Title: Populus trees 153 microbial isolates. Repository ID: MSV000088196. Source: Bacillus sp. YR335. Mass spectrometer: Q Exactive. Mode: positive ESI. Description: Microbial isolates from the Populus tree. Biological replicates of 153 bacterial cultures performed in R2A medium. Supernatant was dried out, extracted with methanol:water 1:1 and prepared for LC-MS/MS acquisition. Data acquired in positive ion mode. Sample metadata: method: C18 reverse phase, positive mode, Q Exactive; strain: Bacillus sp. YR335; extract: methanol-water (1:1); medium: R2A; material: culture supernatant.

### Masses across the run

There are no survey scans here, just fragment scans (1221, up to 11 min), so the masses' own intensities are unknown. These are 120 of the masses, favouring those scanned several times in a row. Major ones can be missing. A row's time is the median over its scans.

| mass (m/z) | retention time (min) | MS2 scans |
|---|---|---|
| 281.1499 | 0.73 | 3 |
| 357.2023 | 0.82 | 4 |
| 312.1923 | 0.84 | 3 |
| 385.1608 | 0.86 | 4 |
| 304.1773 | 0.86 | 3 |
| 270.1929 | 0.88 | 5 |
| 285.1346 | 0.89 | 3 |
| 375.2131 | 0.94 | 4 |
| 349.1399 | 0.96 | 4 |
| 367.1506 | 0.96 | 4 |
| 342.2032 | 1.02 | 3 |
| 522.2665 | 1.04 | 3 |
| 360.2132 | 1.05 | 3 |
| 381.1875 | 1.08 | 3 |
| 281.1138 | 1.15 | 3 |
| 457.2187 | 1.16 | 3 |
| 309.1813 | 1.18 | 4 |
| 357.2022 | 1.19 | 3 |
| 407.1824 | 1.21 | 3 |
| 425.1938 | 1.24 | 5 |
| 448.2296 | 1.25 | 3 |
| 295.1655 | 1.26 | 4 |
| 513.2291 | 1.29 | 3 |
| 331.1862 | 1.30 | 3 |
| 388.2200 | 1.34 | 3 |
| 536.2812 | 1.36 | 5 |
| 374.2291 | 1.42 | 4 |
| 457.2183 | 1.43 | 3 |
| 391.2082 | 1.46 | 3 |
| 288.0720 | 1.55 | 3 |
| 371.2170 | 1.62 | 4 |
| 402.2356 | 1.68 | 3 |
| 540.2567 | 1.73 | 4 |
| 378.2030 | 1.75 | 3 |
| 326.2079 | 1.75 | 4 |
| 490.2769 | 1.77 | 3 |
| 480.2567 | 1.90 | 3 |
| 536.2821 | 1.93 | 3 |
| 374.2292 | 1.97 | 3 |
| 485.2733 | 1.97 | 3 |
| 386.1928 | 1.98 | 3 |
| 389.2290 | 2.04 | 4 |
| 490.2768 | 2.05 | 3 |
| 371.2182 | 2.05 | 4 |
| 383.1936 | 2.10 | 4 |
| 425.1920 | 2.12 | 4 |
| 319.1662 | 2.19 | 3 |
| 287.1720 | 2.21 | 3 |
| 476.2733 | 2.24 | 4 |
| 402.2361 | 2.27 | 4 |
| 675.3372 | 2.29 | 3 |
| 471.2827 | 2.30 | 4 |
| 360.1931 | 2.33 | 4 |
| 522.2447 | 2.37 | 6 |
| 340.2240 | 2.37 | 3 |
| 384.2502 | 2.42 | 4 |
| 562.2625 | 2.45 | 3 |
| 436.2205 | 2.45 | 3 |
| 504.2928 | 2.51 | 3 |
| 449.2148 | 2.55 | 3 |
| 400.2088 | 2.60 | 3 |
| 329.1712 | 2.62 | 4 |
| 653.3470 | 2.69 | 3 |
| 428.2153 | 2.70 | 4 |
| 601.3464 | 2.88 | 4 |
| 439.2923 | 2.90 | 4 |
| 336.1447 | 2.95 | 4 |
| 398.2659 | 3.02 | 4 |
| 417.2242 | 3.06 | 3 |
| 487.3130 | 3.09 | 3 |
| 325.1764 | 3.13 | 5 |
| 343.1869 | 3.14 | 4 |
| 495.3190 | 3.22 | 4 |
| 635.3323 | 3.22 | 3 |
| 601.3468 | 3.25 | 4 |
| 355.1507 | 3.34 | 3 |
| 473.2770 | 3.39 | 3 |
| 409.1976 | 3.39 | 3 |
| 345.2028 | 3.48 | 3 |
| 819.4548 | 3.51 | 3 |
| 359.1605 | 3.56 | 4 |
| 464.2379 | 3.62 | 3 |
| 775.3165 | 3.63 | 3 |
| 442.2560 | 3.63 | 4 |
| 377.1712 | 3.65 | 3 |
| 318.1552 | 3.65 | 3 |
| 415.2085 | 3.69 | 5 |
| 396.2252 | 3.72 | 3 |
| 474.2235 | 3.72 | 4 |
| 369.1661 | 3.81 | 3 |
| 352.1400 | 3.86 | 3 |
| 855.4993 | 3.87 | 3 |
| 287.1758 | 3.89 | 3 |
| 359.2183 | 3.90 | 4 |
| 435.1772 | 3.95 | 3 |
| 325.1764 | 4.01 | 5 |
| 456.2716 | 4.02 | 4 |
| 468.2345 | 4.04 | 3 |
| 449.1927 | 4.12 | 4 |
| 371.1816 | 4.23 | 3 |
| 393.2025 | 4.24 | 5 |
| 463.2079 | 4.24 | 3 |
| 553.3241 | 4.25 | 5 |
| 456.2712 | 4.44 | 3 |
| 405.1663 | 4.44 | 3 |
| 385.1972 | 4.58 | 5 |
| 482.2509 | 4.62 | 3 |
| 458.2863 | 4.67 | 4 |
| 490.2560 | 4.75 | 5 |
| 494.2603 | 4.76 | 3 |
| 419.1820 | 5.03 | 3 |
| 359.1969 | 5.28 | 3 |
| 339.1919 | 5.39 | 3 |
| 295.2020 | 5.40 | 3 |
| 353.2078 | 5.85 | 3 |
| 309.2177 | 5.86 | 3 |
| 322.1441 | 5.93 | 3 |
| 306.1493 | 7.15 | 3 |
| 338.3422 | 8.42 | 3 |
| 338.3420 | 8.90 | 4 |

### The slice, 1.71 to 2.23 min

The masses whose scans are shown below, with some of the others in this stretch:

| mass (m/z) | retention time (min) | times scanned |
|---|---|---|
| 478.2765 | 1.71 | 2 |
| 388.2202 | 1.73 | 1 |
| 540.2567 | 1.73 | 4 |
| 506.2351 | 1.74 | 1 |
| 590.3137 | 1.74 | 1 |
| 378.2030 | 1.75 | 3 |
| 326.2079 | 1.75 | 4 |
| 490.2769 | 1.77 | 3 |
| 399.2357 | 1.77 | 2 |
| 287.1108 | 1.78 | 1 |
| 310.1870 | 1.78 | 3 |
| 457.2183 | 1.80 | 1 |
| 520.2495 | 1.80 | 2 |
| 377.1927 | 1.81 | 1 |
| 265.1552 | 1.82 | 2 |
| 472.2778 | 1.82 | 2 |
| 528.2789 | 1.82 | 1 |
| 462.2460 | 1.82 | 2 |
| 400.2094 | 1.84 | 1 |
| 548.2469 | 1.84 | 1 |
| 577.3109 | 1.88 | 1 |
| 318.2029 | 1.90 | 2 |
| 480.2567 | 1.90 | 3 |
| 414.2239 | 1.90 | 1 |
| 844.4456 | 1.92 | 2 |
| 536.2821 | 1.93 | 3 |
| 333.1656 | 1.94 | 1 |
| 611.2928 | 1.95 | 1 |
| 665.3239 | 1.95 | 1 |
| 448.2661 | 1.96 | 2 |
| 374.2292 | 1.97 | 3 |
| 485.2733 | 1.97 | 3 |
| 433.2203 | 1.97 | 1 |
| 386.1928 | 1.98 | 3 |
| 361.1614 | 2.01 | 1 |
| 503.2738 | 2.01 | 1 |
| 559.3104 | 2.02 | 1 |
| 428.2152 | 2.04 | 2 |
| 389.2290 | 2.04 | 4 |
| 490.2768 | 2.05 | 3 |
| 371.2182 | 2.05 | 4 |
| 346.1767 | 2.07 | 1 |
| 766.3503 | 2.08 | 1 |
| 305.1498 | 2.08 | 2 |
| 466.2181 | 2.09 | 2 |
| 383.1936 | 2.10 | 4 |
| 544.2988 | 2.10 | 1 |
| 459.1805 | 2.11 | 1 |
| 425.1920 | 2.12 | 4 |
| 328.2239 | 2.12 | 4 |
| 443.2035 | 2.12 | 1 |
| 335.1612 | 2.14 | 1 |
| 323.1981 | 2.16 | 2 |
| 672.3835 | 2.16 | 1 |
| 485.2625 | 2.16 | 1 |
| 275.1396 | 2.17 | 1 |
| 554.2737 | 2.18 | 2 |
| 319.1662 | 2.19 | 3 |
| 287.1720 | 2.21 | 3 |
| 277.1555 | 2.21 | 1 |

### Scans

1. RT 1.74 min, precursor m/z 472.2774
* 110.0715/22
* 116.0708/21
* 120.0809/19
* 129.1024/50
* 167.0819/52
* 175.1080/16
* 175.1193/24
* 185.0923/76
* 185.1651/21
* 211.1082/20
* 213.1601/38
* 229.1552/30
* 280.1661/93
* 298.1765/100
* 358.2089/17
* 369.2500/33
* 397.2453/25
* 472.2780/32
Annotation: Ion formula probably C21H38N5O7+.
Peak formulas, by exact mass:
  110.0715 = C5H8N3+
  116.0708 = C5H10NO2+
  167.0819 = C8H11N2O2+
  175.1080 = C7H15N2O3+
  175.1193 = C6H15N4O2+
  185.0923 = C8H13N2O3+
  185.1651 = C10H21N2O+
  211.1082 = C10H15N2O3+
  213.1601 = C11H21N2O2+
  229.1552 = C11H21N2O3+
  280.1661 = C14H22N3O3+
  298.1765 = C14H24N3O4+
  358.2089 = C15H28N5O5+
  369.2500 = C18H33N4O4+
  397.2453 = C19H33N4O5+ (C2H5NO2 lost)
  472.2780 = precursor

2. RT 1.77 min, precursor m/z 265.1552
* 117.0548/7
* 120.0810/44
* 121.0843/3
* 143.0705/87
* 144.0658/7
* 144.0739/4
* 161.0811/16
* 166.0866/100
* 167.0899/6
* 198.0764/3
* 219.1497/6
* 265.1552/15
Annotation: Likely formula C14H20N2O3 ([M+H]+, ion C14H21N2O3+).
Peak formulas, by exact mass:
  117.0548 = C5H9O3+
  143.0705 = C7H11O3+
  144.0658 = C6H10NO3+
  166.0866 = C9H12NO2+ (C5H9NO lost)
  219.1497 = C13H19N2O+ (CH2O2 lost)
  265.1552 = precursor

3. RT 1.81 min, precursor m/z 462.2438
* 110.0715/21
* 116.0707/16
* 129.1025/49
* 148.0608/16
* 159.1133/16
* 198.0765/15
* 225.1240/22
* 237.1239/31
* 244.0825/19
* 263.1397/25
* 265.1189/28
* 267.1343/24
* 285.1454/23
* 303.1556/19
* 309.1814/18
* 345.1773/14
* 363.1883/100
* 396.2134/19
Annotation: Low-mass fragments fit 159.1133 C7H15N2O2+, 148.0608 C5H10NO4+, 116.0707 C5H10NO2+, 110.0715 C5H8N3+. Commonly read as 110.0715 (histidine immonium), though other structures fit.

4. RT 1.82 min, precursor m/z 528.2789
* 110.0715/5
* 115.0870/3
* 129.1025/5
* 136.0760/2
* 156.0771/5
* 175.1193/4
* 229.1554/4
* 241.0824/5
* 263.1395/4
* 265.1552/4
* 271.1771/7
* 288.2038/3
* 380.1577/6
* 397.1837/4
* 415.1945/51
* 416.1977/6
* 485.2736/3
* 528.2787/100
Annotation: Likely formula C22H37N7O8 ([M+H]+, ion C22H38N7O8+).
Peak formulas, by exact mass:
  110.0715 = C5H8N3+
  115.0870 = C5H11N2O+
  136.0760 = C8H10NO+
  156.0771 = C6H10N3O2+
  175.1193 = C6H15N4O2+
  229.1554 = C11H21N2O3+
  241.0824 = C10H13N2O5+
  263.1395 = C14H19N2O3+
  265.1552 = C14H21N2O3+
  271.1771 = C12H23N4O3+
  288.2038 = C12H26N5O3+
  380.1577 = C16H22N5O6+
  397.1837 = C16H25N6O6+
  415.1945 = C16H27N6O7+
  485.2736 = C21H37N6O7+ (HNCO lost)
  528.2787 = precursor

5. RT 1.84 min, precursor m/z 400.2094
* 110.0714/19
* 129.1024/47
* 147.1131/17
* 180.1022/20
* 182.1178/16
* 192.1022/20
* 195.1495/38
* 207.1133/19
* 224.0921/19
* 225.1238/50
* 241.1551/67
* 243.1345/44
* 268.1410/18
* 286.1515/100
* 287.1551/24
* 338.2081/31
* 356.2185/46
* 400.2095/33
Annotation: Ion formula probably C18H30N3O7+.
Peak formulas, by exact mass:
  110.0714 = C5H8N3+
  147.1131 = C6H15N2O2+
  180.1022 = C10H14NO2+
  182.1178 = C10H16NO2+
  192.1022 = C11H14NO2+
  195.1495 = C11H19N2O+
  207.1133 = C11H15N2O2+
  224.0921 = C11H14NO4+
  225.1238 = C11H17N2O3+
  241.1551 = C12H21N2O3+
  243.1345 = C11H19N2O4+
  268.1410 = C13H20N2O4+•
  286.1515 = C13H22N2O5+•
  338.2081 = C17H28N3O4+ (CH2O3 lost)
  356.2185 = C17H30N3O5+ (CO2 lost)
  400.2095 = precursor

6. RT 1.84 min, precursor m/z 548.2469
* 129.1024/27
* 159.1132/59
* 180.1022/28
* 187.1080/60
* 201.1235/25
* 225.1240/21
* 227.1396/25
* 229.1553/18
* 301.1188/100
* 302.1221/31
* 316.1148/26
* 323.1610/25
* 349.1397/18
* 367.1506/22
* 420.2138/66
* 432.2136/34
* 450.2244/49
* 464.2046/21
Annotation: Low-mass fragments fit 159.1132 C7H15N2O2+. Tentative formulas, best first: C24H34N7O8+ 0.17.

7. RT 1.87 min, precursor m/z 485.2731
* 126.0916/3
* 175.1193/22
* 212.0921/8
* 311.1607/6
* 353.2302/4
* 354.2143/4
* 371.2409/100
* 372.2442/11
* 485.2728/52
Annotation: Ion formula probably C21H37N6O7+.
Peak formulas, by exact mass:
  175.1193 = C6H15N4O2+
  212.0921 = C10H14NO4+
  311.1607 = C15H23N2O5+
  353.2302 = C16H29N6O3+
  371.2409 = C16H31N6O4+
  485.2728 = precursor

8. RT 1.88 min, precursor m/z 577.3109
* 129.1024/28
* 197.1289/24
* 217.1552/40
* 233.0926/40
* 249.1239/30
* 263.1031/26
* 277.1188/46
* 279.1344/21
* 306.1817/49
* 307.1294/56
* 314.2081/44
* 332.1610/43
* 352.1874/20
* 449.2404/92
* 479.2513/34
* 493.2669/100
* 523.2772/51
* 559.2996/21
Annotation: Losses from the precursor: H2O to 559.2996. Tentative formulas, best first: C30H45N2O9+ 0.21.

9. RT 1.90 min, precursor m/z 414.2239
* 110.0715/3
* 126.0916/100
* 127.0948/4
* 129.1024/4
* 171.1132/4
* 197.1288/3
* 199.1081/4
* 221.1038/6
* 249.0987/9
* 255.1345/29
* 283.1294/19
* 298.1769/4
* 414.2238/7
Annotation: Ion formula probably C19H32N3O7+. This ion alone may not settle the call.
Peak formulas, by exact mass:
  126.0916 = C7H12NO+
  199.1081 = C9H15N2O3+
  255.1345 = C12H19N2O4+
  283.1294 = C13H19N2O5+
  414.2238 = precursor

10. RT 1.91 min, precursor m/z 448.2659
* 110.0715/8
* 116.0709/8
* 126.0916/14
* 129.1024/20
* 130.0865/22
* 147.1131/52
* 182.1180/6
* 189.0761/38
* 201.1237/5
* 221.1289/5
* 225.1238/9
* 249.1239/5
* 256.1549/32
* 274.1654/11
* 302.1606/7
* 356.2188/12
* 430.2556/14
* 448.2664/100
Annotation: Ion formula probably C20H38N3O8+.
Peak formulas, by exact mass:
  110.0715 = C5H8N3+
  116.0709 = C5H10NO2+
  126.0916 = C7H12NO+
  130.0865 = C6H12NO2+
  147.1131 = C6H15N2O2+
  182.1180 = C10H16NO2+
  189.0761 = C8H13O5+
  201.1237 = C9H17N2O3+
  221.1289 = C12H17N2O2+
  225.1238 = C11H17N2O3+
  256.1549 = C13H22NO4+
  274.1654 = C13H24NO5+
  302.1606 = C14H24NO6+
  356.2188 = C17H30N3O5+ (C3H8O3 lost)
  430.2556 = C20H36N3O7+ (H2O lost)
  448.2664 = precursor

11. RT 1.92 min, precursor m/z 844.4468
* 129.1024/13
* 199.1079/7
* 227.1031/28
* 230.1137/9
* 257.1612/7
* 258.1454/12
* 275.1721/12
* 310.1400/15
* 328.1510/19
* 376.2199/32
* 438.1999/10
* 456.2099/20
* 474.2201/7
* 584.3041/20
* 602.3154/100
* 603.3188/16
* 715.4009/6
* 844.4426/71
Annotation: Unknown.

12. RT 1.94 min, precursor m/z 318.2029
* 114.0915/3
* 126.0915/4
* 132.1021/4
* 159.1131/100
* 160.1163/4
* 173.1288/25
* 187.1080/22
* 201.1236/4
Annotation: Likely formula C14H27N3O5 ([M+H]+, ion C14H28N3O5+). Likely class: Carboxylic acids and derivatives.
Peak formulas, by exact mass:
  132.1021 = C6H14NO2+
  159.1131 = C7H15N2O2+
  173.1288 = C8H17N2O2+
  187.1080 = C8H15N2O3+
  201.1236 = C9H17N2O3+
Possible structures for C14H27N3O5 [M+H]+ (probability):
  Ser-Val-Leu, CC(C)CC(NC(=O)C(NC(=O)C(N)CO)C(C)C)C(=O)O 0.25
  Ser-Val-Ile, CCC(C)C(NC(=O)C(NC(=O)C(N)CO)C(C)C)C(=O)O 0.12
  none of these 0.63

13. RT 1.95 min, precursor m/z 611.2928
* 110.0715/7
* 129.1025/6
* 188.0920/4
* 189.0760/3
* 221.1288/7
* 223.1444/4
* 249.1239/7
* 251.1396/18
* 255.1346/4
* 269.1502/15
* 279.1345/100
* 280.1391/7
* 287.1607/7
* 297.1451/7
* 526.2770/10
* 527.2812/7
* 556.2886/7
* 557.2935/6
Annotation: Low-mass fragments fit 110.0715 C5H8N3+.

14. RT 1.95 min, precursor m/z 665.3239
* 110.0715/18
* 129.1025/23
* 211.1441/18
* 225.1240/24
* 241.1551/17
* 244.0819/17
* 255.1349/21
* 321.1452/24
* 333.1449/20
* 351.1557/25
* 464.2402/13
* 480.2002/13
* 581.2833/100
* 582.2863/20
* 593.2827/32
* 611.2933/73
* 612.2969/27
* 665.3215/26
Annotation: Losses from the precursor: 3 H2O to 611.2933. Tentative formulas, best first: C28H49N4O14+ 0.59. The first would be C28H48N4O14 as [M+H]+. If C28H49N4O14+: assigned ions: 611.2933 C28H43N4O11+, 351.1557 C17H23N2O6+, 333.1449 C17H21N2O5+, 321.1452 C16H21N2O5+, 255.1349 C12H19N2O4+, 244.0819 C10H14NO6+, 241.1551 C12H21N2O3+, 225.1240 C11H17N2O3+, 211.1441 C11H19N2O2+, 110.0715 C5H8N3+.

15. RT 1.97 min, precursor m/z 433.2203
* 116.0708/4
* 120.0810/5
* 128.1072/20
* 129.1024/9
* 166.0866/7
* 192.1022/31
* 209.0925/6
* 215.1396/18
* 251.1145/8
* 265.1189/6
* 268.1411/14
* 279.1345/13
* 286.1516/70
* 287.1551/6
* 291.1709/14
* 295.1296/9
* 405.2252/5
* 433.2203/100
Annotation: Likely formula C20H28N6O5 ([M+H]+, ion C20H29N6O5+).
Peak formulas, by exact mass:
  116.0708 = C5H10NO2+
  128.1072 = C7H14NO+
  166.0866 = C9H12NO2+
  192.1022 = C11H14NO2+
  209.0925 = C10H13N2O3+
  215.1396 = C10H19N2O3+
  251.1145 = C11H15N4O3+
  265.1189 = C13H17N2O4+
  268.1411 = C11H18N5O3+
  279.1345 = C14H19N2O4+
  286.1516 = C11H20N5O4+
  291.1709 = C16H23N2O3+
  295.1296 = C14H19N2O5+
  405.2252 = C19H29N6O4+ (CO lost)
  433.2203 = precursor

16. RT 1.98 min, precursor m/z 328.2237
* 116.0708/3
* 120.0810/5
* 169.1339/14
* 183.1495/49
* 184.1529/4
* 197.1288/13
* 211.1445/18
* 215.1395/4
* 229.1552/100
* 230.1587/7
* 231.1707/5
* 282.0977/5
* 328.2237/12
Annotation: Likely formula C16H29N3O4 ([M+H]+, ion C16H30N3O4+). Likely class: Carboxylic acids and derivatives.
Peak formulas, by exact mass:
  169.1339 = C9H17N2O+
  183.1495 = C10H19N2O+
  197.1288 = C10H17N2O2+
  211.1445 = C11H19N2O2+
  215.1395 = C10H19N2O3+
  229.1552 = C11H21N2O3+ (C5H9NO lost)
  231.1707 = C11H23N2O3+ (C5H7NO lost)
  328.2237 = precursor
Possible structures for C16H29N3O4 [M+H]+ (probability):
  Diprotin B, CC(C)CC(NC(=O)C1CCCN1C(=O)C(N)C(C)C)C(=O)O 0.19
  CCC(C)C(NC(=O)C1CCCN1C(=O)C(N)C(C)C)C(=O)O 0.09
  none of these 0.72

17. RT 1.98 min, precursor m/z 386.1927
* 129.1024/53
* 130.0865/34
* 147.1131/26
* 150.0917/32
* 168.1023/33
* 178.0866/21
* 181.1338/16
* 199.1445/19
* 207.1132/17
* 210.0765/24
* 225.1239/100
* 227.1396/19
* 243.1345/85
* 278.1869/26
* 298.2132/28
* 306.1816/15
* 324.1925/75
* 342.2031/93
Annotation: Likely formula C17H27N3O7 ([M+H]+, ion C17H28N3O7+).
Peak formulas, by exact mass:
  130.0865 = C6H12NO2+
  147.1131 = C6H15N2O2+
  150.0917 = C9H12NO+
  168.1023 = C9H14NO2+
  178.0866 = C10H12NO2+
  181.1338 = C10H17N2O+
  199.1445 = C10H19N2O2+
  207.1132 = C11H15N2O2+
  210.0765 = C10H12NO4+
  225.1239 = C11H17N2O3+
  227.1396 = C11H19N2O3+
  243.1345 = C11H19N2O4+
  278.1869 = C15H24N3O2+
  298.2132 = C15H28N3O3+ (C2O4 lost)
  306.1816 = C16H24N3O3+ (CH4O4 lost)
  324.1925 = C16H26N3O4+ (CH2O3 lost)
  342.2031 = C16H28N3O5+ (CO2 lost)

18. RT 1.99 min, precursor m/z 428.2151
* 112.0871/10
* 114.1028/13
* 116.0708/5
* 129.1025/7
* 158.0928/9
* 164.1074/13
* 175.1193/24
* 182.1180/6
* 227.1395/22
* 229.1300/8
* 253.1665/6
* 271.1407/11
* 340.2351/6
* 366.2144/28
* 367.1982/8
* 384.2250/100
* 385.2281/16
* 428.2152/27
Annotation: Ion formula probably C21H31N3NaO5+. This ion alone may not settle the call.
Peak formulas, by exact mass:
  112.0871 = C5H10N3+
  114.1028 = C5H12N3+
  116.0708 = C5H10NO2+
  158.0928 = C6H12N3O2+
  164.1074 = C10H14NO+
  182.1180 = C10H16NO2+
  227.1395 = C11H19N2O3+
  271.1407 = C13H21NO5+•
  340.2351 = C19H31N3NaO+ (C2O4 lost)
  366.2144 = C20H29N3NaO2+ (CH2O3 lost)
  367.1982 = C20H28N2NaO3+ (CH3NO2 lost)
  384.2250 = C20H31N3NaO3+ (CO2 lost)
  428.2152 = precursor

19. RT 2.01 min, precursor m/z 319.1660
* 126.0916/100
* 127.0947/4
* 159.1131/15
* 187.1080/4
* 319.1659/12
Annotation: Low-mass fragments fit 159.1131 C7H15N2O2+, 126.0916 C7H12NO+. Tentative formulas, best first: C17H23N2O4+ 0.48.

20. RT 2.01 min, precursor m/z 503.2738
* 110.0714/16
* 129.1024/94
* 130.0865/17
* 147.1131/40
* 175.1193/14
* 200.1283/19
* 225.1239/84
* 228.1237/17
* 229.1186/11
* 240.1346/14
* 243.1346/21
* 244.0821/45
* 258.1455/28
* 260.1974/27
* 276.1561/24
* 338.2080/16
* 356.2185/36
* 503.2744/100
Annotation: Ion formula probably C22H39N4O9+.
Peak formulas, by exact mass:
  110.0714 = C5H8N3+
  130.0865 = C6H12NO2+
  147.1131 = C6H15N2O2+
  175.1193 = C6H15N4O2+
  200.1283 = C10H18NO3+
  225.1239 = C11H17N2O3+
  228.1237 = C11H18NO4+
  229.1186 = C10H17N2O4+
  240.1346 = C11H18N3O3+
  243.1346 = C11H19N2O4+
  244.0821 = C10H14NO6+
  258.1455 = C11H20N3O4+
  260.1974 = C12H26N3O3+
  276.1561 = C11H22N3O5+
  338.2080 = C17H28N3O4+
  356.2185 = C17H30N3O5+
  503.2744 = precursor

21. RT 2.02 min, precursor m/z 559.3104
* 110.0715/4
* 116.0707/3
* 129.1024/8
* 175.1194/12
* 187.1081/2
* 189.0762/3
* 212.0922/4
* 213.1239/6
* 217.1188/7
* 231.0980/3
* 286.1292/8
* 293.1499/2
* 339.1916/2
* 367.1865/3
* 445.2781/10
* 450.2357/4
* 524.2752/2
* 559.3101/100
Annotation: Low-mass fragments fit 116.0707 C5H10NO2+, 110.0715 C5H8N3+. Commonly read as 110.0715 (histidine immonium), though other structures fit. Tentative formulas, best first: C24H43N6O9+ 0.44.

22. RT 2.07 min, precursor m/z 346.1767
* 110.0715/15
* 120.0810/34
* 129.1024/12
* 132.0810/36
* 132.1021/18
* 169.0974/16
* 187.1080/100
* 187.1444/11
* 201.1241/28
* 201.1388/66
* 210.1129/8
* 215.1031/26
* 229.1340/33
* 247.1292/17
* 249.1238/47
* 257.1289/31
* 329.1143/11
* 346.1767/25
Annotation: Ion formula probably C18H24N3O4+. This ion alone may not settle the call.
Peak formulas, by exact mass:
  110.0715 = C5H8N3+
  132.0810 = C9H10N+
  132.1021 = C6H14NO2+
  169.0974 = C8H13N2O2+
  187.1080 = C8H15N2O3+
  187.1444 = C9H19N2O2+
  201.1241 = C9H17N2O3+
  201.1388 = C13H17N2+
  210.1129 = C11H16NO3+
  215.1031 = C9H15N2O4+
  229.1340 = C14H17N2O+
  249.1238 = C13H17N2O3+ (C5H7NO lost)
  257.1289 = C15H17N2O2+ (C3H7NO2 lost)
  346.1767 = precursor

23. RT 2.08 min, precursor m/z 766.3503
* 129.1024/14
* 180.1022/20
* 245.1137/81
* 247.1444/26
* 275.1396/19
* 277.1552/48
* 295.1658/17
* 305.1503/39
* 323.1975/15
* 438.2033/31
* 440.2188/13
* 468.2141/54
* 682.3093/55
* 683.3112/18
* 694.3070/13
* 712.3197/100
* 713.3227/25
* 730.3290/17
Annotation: Losses from the precursor: 2 H2O to 730.3290, 3 H2O to 712.3197.

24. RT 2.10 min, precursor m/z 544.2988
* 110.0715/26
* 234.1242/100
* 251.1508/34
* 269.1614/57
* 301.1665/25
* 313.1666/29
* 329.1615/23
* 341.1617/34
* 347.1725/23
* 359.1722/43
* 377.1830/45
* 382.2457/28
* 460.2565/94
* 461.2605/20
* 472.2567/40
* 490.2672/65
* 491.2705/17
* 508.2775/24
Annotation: Ion formula probably C24H42N5O9+.
Peak formulas, by exact mass:
  110.0715 = C5H8N3+
  234.1242 = C12H16N3O2+
  251.1508 = C12H19N4O2+
  269.1614 = C12H21N4O3+
  301.1665 = C18H23NO3+•
  347.1725 = C19H25NO5+•
  377.1830 = C20H27NO6+•
  382.2457 = C18H32N5O4+
  460.2565 = C23H34N5O5+
  472.2567 = C24H34N5O5+
  490.2672 = C24H36N5O6+ (3 H2O lost)
  508.2775 = C24H38N5O7+ (2 H2O lost)

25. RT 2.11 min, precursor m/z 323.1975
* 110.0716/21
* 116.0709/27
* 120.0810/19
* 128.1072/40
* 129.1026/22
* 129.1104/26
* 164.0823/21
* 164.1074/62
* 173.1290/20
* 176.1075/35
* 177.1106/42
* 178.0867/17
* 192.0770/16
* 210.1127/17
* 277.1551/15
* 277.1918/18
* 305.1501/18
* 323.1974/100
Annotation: Likely formula C17H26N2O4 ([M+H]+, ion C17H27N2O4+). This scan alone may not settle the call.
Peak formulas, by exact mass:
  116.0709 = C5H10NO2+
  128.1072 = C7H14NO+
  164.1074 = C10H14NO+
  173.1290 = C8H17N2O2+
  176.1075 = C11H14NO+
  178.0867 = C10H12NO2+
  210.1127 = C11H16NO3+
  277.1551 = C15H21N2O3+ (C2H6O lost)
  277.1918 = C16H25N2O2+ (CH2O2 lost)
  323.1974 = precursor

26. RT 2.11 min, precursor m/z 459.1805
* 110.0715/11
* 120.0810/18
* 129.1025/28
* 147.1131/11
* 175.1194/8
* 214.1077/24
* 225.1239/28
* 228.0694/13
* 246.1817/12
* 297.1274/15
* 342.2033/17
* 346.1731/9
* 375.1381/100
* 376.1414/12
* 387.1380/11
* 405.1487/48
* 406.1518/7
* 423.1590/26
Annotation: Losses from the precursor: 2 H2O to 423.1590, 3 H2O to 405.1487, C6H10O5 to 297.1274. Low-mass fragments fit 147.1131 C6H15N2O2+, 110.0715 C5H8N3+. Tentative formulas, best first: C19H28N6NaO4S+ 0.21.

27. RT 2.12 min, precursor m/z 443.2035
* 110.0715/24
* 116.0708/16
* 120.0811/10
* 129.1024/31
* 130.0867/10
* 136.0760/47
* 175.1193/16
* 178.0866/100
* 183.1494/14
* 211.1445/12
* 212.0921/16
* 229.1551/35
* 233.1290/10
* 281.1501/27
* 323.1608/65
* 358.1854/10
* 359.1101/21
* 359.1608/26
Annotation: Likely formula C20H30N2O9 ([M+H]+, ion C20H31N2O9+).
Peak formulas, by exact mass:
  116.0708 = C5H10NO2+
  130.0867 = C6H12NO2+
  136.0760 = C8H10NO+
  178.0866 = C10H12NO2+
  183.1494 = C10H19N2O+
  211.1445 = C11H19N2O2+
  212.0921 = C10H14NO4+
  229.1551 = C11H21N2O3+
  233.1290 = C13H17N2O2+
  281.1501 = C14H21N2O4+
  323.1608 = C16H23N2O5+
  358.1854 = C17H28NO7+ (C3H3NO2 lost)
  359.1101 = C14H19N2O9+ (C6H12 lost)
  359.1608 = C19H23N2O5+

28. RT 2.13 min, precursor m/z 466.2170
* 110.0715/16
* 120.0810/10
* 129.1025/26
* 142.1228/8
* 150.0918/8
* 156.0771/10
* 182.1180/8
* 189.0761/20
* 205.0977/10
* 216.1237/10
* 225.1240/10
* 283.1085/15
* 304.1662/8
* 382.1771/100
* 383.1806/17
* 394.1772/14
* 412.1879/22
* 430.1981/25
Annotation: Likely formula C22H31N3O8 ([M+H]+, ion C22H32N3O8+).
Peak formulas, by exact mass:
  110.0715 = C5H8N3+
  142.1228 = C8H16NO+
  150.0918 = C9H12NO+
  156.0771 = C6H10N3O2+
  182.1180 = C10H16NO2+
  189.0761 = C8H13O5+
  205.0977 = C11H13N2O2+
  216.1237 = C10H18NO4+
  225.1240 = C11H17N2O3+
  304.1662 = C16H22N3O3+
  382.1771 = C21H24N3O4+
  394.1772 = C22H24N3O4+
  412.1879 = C22H26N3O5+ (3 H2O lost)
  430.1981 = C22H28N3O6+ (2 H2O lost)

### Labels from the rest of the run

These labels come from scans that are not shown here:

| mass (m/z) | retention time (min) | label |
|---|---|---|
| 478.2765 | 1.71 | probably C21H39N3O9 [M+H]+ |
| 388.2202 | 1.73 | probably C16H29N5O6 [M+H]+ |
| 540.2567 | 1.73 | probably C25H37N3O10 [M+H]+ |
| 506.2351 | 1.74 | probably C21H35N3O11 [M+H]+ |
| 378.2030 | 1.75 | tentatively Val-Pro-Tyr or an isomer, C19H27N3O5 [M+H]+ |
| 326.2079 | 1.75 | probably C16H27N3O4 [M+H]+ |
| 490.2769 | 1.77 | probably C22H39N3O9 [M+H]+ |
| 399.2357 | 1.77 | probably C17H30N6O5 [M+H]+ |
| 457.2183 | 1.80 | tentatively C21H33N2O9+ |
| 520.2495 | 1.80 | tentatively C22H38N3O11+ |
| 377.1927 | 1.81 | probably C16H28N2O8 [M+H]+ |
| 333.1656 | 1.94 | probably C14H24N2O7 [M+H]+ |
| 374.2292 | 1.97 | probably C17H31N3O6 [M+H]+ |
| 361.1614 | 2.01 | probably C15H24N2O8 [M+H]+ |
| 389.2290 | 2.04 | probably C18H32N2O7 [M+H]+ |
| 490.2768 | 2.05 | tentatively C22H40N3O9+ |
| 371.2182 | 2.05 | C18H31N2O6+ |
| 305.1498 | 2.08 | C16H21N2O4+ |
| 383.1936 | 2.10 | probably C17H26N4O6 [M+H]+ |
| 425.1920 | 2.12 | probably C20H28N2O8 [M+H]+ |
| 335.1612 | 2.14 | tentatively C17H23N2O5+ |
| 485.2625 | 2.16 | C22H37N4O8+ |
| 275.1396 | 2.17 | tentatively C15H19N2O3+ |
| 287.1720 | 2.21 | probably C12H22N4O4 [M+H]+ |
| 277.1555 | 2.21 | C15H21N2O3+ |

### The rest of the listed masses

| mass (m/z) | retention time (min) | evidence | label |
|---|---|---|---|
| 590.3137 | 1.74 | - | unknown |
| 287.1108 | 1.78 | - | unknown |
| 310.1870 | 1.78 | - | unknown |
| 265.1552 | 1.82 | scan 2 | probably C14H20N2O3 [M+H]+ |
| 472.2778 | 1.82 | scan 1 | tentatively C21H38N5O7+ |
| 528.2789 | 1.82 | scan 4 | probably C22H37N7O8 [M+H]+ |
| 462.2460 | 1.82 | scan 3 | unknown |
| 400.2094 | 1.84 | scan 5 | tentatively C18H30N3O7+ |
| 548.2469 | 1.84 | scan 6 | unknown |
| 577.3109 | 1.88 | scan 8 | unknown |
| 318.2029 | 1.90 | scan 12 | probably C14H27N3O5 [M+H]+ |
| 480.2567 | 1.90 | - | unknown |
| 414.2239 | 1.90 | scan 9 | tentatively C19H32N3O7+ |
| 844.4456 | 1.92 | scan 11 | unknown |
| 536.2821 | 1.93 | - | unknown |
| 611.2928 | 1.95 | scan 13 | unknown |
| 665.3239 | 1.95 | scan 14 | unknown |
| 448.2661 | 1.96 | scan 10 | tentatively C20H38N3O8+ |
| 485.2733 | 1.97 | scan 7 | tentatively C21H37N6O7+ |
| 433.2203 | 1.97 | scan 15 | probably C20H28N6O5 [M+H]+ |
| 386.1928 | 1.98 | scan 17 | probably C17H27N3O7 [M+H]+ |
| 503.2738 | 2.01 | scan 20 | tentatively C22H39N4O9+ |
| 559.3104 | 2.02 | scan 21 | unknown |
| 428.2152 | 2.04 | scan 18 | tentatively C21H31N3NaO5+ |
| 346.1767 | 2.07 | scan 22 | tentatively C18H24N3O4+ |
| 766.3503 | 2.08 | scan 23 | unknown |
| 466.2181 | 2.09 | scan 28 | probably C22H31N3O8 [M+H]+ |
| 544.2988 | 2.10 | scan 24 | tentatively C24H42N5O9+ |
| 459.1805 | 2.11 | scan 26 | unknown |
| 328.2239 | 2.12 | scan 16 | probably C16H29N3O4 [M+H]+ |
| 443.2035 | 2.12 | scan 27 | probably C20H30N2O9 [M+H]+ |
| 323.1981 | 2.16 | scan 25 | probably C17H26N2O4 [M+H]+ |
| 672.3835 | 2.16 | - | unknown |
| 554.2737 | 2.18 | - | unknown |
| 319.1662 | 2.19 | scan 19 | unknown |